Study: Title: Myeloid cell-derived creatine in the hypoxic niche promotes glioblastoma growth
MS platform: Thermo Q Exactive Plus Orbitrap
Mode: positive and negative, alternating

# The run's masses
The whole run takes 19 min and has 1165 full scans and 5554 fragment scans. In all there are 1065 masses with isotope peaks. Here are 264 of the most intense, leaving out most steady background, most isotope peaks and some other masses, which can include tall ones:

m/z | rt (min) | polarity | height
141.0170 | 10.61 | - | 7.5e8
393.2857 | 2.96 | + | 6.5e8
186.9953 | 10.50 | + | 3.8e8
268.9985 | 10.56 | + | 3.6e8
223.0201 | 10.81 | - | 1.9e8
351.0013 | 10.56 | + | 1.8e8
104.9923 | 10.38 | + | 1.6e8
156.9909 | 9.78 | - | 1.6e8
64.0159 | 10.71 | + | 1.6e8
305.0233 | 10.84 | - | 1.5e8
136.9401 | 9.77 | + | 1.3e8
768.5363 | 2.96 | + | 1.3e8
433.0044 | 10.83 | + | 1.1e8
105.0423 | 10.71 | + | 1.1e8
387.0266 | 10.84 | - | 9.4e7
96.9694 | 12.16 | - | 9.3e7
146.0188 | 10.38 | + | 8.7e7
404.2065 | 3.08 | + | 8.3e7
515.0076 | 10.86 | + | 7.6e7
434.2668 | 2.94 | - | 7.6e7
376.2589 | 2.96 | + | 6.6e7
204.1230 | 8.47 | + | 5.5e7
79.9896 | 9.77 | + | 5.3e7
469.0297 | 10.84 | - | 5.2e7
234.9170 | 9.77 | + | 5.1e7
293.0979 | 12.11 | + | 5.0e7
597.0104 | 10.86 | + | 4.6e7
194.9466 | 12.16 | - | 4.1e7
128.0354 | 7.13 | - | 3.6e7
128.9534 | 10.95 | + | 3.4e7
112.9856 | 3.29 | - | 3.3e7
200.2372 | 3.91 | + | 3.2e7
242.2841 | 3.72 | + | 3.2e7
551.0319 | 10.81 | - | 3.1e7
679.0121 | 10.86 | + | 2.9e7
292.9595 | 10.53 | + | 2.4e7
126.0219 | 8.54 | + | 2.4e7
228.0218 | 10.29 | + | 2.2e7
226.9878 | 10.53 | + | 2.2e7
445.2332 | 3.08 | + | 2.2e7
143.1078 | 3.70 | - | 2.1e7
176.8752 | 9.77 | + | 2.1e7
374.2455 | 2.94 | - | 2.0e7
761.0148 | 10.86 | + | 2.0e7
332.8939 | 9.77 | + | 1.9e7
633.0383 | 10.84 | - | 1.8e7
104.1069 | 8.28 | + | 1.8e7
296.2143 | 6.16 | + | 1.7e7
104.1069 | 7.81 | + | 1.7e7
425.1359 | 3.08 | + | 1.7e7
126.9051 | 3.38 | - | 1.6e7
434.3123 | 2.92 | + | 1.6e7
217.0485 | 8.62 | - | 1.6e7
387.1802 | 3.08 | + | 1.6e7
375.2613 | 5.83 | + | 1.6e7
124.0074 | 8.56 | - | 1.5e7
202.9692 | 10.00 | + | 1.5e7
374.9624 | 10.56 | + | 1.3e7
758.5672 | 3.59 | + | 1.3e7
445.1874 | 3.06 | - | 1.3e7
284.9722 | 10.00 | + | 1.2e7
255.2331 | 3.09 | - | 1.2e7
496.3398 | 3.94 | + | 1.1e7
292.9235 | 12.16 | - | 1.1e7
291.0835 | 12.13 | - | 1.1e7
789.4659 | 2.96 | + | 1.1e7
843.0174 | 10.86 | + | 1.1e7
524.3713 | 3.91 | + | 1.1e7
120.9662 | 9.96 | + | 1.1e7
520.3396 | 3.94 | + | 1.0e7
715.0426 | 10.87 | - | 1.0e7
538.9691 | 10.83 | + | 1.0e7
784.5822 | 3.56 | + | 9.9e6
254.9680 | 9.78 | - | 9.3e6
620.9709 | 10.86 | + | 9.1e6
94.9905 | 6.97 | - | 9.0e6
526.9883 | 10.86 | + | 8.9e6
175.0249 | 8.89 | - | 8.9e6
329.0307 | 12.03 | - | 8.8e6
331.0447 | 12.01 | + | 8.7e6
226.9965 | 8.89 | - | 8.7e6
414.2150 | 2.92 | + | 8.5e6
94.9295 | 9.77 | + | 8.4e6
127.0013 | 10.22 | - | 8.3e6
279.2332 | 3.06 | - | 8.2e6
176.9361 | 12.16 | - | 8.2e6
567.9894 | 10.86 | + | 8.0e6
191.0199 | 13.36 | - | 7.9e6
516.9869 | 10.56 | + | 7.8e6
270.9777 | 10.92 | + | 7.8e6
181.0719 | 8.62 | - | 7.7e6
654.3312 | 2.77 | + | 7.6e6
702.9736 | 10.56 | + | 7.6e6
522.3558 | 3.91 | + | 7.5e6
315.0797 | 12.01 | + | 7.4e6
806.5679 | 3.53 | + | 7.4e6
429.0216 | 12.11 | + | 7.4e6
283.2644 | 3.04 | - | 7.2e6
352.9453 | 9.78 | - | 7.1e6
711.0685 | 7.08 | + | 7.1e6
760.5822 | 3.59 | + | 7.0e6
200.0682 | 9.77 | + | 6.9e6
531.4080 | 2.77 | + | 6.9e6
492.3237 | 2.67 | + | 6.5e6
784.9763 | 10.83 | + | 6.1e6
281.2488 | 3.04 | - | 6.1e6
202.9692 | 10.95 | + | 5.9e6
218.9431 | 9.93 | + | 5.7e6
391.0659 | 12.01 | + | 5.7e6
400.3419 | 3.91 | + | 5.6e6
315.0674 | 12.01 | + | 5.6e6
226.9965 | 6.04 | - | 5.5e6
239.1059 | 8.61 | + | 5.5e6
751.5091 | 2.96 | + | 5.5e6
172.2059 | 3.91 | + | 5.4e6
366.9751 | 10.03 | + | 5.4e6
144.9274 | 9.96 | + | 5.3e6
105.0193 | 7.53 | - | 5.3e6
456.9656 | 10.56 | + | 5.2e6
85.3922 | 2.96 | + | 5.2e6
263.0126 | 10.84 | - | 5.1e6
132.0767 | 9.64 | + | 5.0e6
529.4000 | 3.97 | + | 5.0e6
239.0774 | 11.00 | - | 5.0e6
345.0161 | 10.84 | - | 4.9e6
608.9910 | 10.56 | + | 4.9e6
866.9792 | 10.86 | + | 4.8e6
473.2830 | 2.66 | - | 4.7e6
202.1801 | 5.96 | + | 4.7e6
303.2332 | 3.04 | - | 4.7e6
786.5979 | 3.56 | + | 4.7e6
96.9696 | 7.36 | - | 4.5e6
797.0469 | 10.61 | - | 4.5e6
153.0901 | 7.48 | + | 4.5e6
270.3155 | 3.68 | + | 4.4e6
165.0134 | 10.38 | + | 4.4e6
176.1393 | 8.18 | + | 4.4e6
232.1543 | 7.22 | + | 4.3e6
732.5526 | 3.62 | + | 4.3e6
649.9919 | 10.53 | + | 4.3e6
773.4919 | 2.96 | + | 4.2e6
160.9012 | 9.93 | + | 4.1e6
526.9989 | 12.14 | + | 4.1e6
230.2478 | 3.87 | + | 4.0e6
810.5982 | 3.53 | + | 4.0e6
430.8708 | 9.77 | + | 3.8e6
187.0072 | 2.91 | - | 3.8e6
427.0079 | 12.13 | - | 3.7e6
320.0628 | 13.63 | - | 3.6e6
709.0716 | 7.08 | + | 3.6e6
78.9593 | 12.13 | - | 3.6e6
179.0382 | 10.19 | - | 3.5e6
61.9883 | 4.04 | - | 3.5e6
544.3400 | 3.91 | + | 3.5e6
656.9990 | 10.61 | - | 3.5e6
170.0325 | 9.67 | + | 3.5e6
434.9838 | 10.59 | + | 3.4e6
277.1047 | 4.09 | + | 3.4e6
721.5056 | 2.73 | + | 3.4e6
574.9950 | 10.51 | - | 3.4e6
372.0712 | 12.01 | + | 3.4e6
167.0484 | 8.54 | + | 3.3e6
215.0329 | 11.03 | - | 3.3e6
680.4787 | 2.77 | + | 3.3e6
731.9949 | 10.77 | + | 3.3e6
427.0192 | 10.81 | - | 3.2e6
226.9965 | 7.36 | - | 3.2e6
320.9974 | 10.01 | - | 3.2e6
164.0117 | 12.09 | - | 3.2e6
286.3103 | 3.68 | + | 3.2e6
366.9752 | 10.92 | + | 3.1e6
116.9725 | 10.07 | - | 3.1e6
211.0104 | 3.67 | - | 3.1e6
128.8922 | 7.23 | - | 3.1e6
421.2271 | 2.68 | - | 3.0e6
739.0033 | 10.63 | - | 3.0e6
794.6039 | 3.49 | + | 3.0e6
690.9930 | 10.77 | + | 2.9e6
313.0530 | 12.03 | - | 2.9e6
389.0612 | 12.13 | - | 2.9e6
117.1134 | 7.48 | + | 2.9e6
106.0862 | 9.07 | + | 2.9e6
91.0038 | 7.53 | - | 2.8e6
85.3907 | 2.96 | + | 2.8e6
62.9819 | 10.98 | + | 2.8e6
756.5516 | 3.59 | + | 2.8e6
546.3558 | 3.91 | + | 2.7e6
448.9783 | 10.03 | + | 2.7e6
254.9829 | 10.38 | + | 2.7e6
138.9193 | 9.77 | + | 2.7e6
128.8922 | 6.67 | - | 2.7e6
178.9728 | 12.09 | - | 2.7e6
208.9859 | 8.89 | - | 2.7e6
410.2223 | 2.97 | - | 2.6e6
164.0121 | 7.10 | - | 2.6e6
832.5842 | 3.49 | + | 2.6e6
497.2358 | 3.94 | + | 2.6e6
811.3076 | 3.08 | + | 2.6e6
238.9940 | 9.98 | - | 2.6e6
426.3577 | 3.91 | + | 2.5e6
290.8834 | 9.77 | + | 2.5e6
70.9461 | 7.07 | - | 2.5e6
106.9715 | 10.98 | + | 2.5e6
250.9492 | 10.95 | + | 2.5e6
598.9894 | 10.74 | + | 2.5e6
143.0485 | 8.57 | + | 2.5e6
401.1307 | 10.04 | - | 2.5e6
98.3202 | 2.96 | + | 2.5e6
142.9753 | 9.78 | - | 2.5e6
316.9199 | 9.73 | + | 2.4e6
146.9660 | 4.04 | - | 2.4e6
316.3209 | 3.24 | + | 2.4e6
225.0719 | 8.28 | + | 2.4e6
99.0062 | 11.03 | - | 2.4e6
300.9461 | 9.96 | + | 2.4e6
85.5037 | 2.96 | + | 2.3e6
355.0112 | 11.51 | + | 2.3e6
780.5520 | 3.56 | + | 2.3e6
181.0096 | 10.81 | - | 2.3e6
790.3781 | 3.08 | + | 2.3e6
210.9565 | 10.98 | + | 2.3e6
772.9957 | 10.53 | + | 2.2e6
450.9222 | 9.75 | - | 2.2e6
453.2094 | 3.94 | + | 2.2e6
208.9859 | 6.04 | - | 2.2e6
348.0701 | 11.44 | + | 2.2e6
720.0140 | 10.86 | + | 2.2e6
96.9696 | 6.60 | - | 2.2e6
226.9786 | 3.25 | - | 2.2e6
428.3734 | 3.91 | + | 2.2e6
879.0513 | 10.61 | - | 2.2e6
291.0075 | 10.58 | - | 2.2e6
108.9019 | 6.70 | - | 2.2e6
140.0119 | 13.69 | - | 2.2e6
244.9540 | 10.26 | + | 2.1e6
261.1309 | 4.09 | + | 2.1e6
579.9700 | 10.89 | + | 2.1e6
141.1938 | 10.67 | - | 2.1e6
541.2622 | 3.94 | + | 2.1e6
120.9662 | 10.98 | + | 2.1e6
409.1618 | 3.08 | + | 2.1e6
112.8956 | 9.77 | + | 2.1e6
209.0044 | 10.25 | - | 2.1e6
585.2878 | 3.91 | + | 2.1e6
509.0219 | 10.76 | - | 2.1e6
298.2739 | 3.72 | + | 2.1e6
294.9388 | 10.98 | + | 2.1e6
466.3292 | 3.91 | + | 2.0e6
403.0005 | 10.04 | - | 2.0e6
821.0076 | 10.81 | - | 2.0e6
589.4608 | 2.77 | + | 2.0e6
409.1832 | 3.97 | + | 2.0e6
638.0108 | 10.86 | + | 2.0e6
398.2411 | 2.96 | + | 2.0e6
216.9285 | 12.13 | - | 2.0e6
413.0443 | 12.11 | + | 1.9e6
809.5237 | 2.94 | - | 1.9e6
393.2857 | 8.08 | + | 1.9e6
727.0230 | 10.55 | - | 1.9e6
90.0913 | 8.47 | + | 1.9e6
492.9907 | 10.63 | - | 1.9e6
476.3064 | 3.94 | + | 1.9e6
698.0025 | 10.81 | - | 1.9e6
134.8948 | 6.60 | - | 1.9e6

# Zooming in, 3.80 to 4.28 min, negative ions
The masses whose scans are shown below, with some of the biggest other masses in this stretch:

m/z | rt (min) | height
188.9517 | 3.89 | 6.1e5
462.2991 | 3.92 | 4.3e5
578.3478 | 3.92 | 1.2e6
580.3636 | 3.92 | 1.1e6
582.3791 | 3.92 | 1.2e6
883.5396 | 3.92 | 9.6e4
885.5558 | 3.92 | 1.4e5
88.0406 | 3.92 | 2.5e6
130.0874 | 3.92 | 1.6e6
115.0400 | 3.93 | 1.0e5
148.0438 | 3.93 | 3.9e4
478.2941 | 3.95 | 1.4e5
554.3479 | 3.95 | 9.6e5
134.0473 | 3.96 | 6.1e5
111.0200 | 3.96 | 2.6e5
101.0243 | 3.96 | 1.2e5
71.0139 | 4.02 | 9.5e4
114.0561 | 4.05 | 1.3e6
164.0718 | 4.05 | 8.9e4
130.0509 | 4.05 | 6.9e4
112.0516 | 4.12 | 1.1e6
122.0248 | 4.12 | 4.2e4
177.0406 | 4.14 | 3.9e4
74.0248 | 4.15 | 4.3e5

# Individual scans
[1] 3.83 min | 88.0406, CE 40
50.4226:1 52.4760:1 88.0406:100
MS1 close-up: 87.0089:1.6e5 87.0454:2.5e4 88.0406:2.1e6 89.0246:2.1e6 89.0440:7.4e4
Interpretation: Tentative composition C3H6NO2-. Possibly formed in the source.

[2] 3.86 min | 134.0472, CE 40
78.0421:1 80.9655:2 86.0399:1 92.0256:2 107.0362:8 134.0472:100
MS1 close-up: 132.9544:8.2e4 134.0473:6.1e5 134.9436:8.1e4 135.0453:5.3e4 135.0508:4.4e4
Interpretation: The ion is C5H4N5-.
Peaks:
- 92.0256: C4H2N3- (CH2N2 lost)
- 107.0362: C4H3N4- (HCN lost)
- 134.0472: C5H4N5- precursor

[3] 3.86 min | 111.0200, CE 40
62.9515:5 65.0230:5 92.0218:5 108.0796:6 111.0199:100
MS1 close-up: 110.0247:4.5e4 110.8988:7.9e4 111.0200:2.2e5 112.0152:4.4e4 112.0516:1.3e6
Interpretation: Tentative composition C4H3N2O2-.

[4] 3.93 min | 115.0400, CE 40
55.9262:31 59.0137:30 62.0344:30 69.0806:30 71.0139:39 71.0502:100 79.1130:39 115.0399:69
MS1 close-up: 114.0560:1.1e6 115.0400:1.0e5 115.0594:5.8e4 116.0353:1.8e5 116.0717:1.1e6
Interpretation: C5H7O3-; most likely C5H8O3 as [M-H]-. No structure assigned.
Candidates for C5H8O3 [M-H]-, with the chance of each:
- Levulinic acid, CC(=O)CCC(=O)O (0.30)
- 3-hydroxypent-2-enoic acid, CCC(O)=CC(=O)O (0.07)
- none of these (0.63)
Peaks:
- 59.0137: C2H3O2- (C3H4O lost)
- 71.0139: C3H3O2- (C2H4O lost)
- 71.0502: C4H7O- (CO2 lost)
- 115.0399: C5H7O3- precursor

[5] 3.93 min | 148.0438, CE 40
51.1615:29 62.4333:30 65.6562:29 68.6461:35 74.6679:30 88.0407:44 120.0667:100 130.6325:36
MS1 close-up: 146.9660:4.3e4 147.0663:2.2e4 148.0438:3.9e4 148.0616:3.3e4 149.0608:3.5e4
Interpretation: The ion is C5H10NO2S-. A better scan would help confirm this. Much of the strong signal is not assigned to this ion.

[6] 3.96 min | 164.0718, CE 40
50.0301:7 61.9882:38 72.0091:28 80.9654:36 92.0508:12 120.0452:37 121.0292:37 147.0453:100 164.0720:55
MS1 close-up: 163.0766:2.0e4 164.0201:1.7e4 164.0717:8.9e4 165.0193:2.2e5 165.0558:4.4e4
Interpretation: The ion is C9H10NO2-.
Peaks:
- 72.0091: C2H2NO2- (C7H8 lost)
- 92.0508: C6H6N- (C3H4O2 lost)
- 120.0452: C7H6NO- (C2H4O lost)
- 121.0292: C7H5O2- (C2H5N lost)
- 147.0453: C9H7O2- (NH3 lost)
- 164.0720: C9H10NO2- precursor

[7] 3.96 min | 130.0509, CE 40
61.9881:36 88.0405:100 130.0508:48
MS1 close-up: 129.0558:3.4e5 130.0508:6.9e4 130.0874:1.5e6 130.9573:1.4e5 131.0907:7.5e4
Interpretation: The ion is C5H8NO3-.
Peaks:
- 88.0405: C3H6NO2- (C2H2O lost)
- 130.0508: C5H8NO3- precursor

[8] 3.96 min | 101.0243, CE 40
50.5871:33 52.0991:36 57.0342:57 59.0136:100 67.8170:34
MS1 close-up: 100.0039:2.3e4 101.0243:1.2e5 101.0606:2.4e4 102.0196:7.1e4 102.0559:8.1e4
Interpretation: The ion is C4H5O3-.
Peaks:
- 57.0342: C3H5O- (CO2 lost)
- 59.0136: C2H3O2- (C2H2O lost)

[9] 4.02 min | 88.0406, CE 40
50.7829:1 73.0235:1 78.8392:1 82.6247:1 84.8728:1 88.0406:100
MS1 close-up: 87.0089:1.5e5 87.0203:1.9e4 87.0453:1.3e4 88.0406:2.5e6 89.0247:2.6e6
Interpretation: Tentative composition C3H6NO2-. Possibly formed in the source.

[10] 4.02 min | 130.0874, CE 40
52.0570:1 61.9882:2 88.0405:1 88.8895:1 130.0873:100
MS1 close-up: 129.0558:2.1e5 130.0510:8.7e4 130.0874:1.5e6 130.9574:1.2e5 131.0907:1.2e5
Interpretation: Tentative composition C6H12NO2-.

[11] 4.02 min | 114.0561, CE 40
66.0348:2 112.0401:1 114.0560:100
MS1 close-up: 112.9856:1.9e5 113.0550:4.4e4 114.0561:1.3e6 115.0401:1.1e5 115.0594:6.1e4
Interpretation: C5H8NO2-; most likely C5H9NO2 as [M-H]-. No structure assigned. A better scan would help confirm this.
Candidates for C5H9NO2 [M-H]-, with the chance of each:
- N-Methyldiacetamide, CC(=O)N(C)C(C)=O (0.12)
- 2-(prop-1-en-2-ylamino)acetic acid, C=C(C)NCC(=O)O (0.08)
- N-hydroxy-N-prop-1-en-2-ylacetamide, C=C(C)N(O)C(C)=O (0.03)
- N-(2-oxopropyl)acetamide, CC(=O)CNC(C)=O (0.03)
- none of these (0.74)
Peaks:
- 66.0348: C4H4N- (CH4O2 lost)
- 114.0560: C5H8NO2- precursor

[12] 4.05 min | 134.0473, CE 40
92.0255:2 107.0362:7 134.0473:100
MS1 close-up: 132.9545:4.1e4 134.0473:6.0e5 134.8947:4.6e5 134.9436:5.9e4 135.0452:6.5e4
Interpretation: The ion is C5H4N5-.
Peaks:
- 92.0255: C4H2N3- (CH2N2 lost)
- 107.0362: C4H3N4- (HCN lost)
- 134.0473: C5H4N5- precursor

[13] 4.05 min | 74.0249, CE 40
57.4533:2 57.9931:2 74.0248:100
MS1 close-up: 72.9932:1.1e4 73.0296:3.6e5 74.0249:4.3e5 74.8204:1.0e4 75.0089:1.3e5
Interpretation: Tentative composition C2H4NO2-. A better scan would help confirm this.
Candidates for C2H5NO2 [M-H]-, with the chance of each:
- Acetohydroxamic acid, CC(=O)NO (0.18)
- none of these (0.82)
Peaks:
- 57.9931: CNO2- (CH4 lost)
- 74.0248: C2H4NO2- precursor

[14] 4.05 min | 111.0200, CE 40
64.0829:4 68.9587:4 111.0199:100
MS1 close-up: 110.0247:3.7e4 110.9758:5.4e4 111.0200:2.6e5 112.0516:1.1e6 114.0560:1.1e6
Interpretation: The ion is C4H3N2O2-. A better scan would help confirm this.

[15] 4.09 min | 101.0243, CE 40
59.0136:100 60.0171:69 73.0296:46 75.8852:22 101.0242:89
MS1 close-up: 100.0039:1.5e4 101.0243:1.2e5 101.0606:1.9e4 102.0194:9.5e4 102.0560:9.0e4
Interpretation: The ion is C4H5O3-.
Peaks:
- 59.0136: C2H3O2- (C2H2O lost)
- 73.0296: C3H5O2- (CO lost)
- 101.0242: C4H5O3- precursor

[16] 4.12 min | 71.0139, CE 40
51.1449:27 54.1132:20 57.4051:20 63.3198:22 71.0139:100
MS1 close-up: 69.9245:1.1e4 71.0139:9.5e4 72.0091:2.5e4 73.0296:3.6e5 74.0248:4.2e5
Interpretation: The ion is C3H3O2-. Possibly formed in the source.

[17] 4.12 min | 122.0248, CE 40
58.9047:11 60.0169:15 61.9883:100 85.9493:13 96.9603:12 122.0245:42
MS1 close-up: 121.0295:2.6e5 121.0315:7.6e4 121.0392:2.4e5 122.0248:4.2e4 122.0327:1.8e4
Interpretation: Tentative composition C6H4NO2-. Much of the strong signal is not assigned to this ion. The spectrum may be mixed.

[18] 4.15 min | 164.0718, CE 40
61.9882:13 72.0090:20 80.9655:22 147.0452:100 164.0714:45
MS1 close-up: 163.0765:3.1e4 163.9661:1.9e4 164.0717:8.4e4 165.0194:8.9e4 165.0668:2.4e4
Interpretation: The ion is C9H10NO2-.
Peaks:
- 72.0090: C2H2NO2- (C7H8 lost)
- 147.0452: C9H7O2- (NH3 lost)
- 164.0714: C9H10NO2- precursor

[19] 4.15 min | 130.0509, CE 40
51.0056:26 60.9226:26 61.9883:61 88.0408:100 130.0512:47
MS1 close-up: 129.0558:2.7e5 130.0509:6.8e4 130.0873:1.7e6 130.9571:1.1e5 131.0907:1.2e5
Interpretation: The ion is C5H8NO3-. Likely class: Carboxylic acids and derivatives.
Peaks:
- 88.0408: C3H6NO2- (C2H2O lost)
- 130.0512: C5H8NO3- precursor

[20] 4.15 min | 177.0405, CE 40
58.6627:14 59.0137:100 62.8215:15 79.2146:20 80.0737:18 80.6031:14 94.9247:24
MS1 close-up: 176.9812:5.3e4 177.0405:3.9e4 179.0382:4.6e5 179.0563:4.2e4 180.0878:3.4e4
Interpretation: C6H9O6-; most likely C6H10O6 as [M-H]-. No structure assigned. Much of the strong signal is not assigned to this ion. The spectrum may be mixed.

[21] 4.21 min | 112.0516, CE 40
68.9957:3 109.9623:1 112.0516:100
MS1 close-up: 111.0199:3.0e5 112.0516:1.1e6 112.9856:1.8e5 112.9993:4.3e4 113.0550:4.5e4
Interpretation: The ion is C4H6N3O-. A better scan would help confirm this.

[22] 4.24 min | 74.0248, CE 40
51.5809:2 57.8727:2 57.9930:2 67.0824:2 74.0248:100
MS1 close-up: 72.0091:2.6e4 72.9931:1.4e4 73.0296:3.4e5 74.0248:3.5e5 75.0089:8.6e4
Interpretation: Tentative composition C2H4NO2-. A better scan would help confirm this.

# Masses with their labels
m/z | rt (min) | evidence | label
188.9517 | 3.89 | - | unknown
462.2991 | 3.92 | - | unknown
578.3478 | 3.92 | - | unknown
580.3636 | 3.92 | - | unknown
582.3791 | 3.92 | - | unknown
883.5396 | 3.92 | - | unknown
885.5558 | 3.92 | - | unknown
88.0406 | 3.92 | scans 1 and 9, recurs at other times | tentatively C3H6NO2- (perhaps background, or a peak's tail)
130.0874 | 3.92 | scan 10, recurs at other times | tentatively C6H12NO2- (perhaps background, or a peak's tail)
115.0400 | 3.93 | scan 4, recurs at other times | probably C5H8O3 [M-H]- (perhaps background, or a peak's tail)
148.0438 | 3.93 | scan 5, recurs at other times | probably C5H10NO2S- (the spectrum may be mixed) (perhaps background, or a peak's tail)
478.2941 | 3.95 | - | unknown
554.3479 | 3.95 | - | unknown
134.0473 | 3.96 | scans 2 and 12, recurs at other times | C5H4N5- (perhaps background, or a peak's tail)
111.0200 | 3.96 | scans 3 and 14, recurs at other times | tentatively C4H3N2O2- (perhaps background, or a peak's tail)
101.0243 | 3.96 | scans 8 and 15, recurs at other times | C4H5O3- (perhaps background, or a peak's tail)
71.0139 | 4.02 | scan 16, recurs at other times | probably C3H3O2- (perhaps background, or a peak's tail)
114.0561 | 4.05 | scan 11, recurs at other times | probably C5H9NO2 [M-H]- (perhaps background, or a peak's tail)
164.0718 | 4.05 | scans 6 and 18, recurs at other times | C9H10NO2- (perhaps background, or a peak's tail)
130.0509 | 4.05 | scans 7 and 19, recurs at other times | C5H8NO3- (perhaps background, or a peak's tail)
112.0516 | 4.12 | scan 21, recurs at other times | probably C4H6N3O- (perhaps background, or a peak's tail)
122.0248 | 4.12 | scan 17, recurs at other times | tentatively C6H4NO2- (the spectrum may be mixed) (perhaps background, or a peak's tail)
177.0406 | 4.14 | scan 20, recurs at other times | probably C6H10O6 [M-H]- (the spectrum may be mixed) (perhaps background, or a peak's tail)
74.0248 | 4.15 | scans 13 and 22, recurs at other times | tentatively C2H4NO2- (perhaps background, or a peak's tail)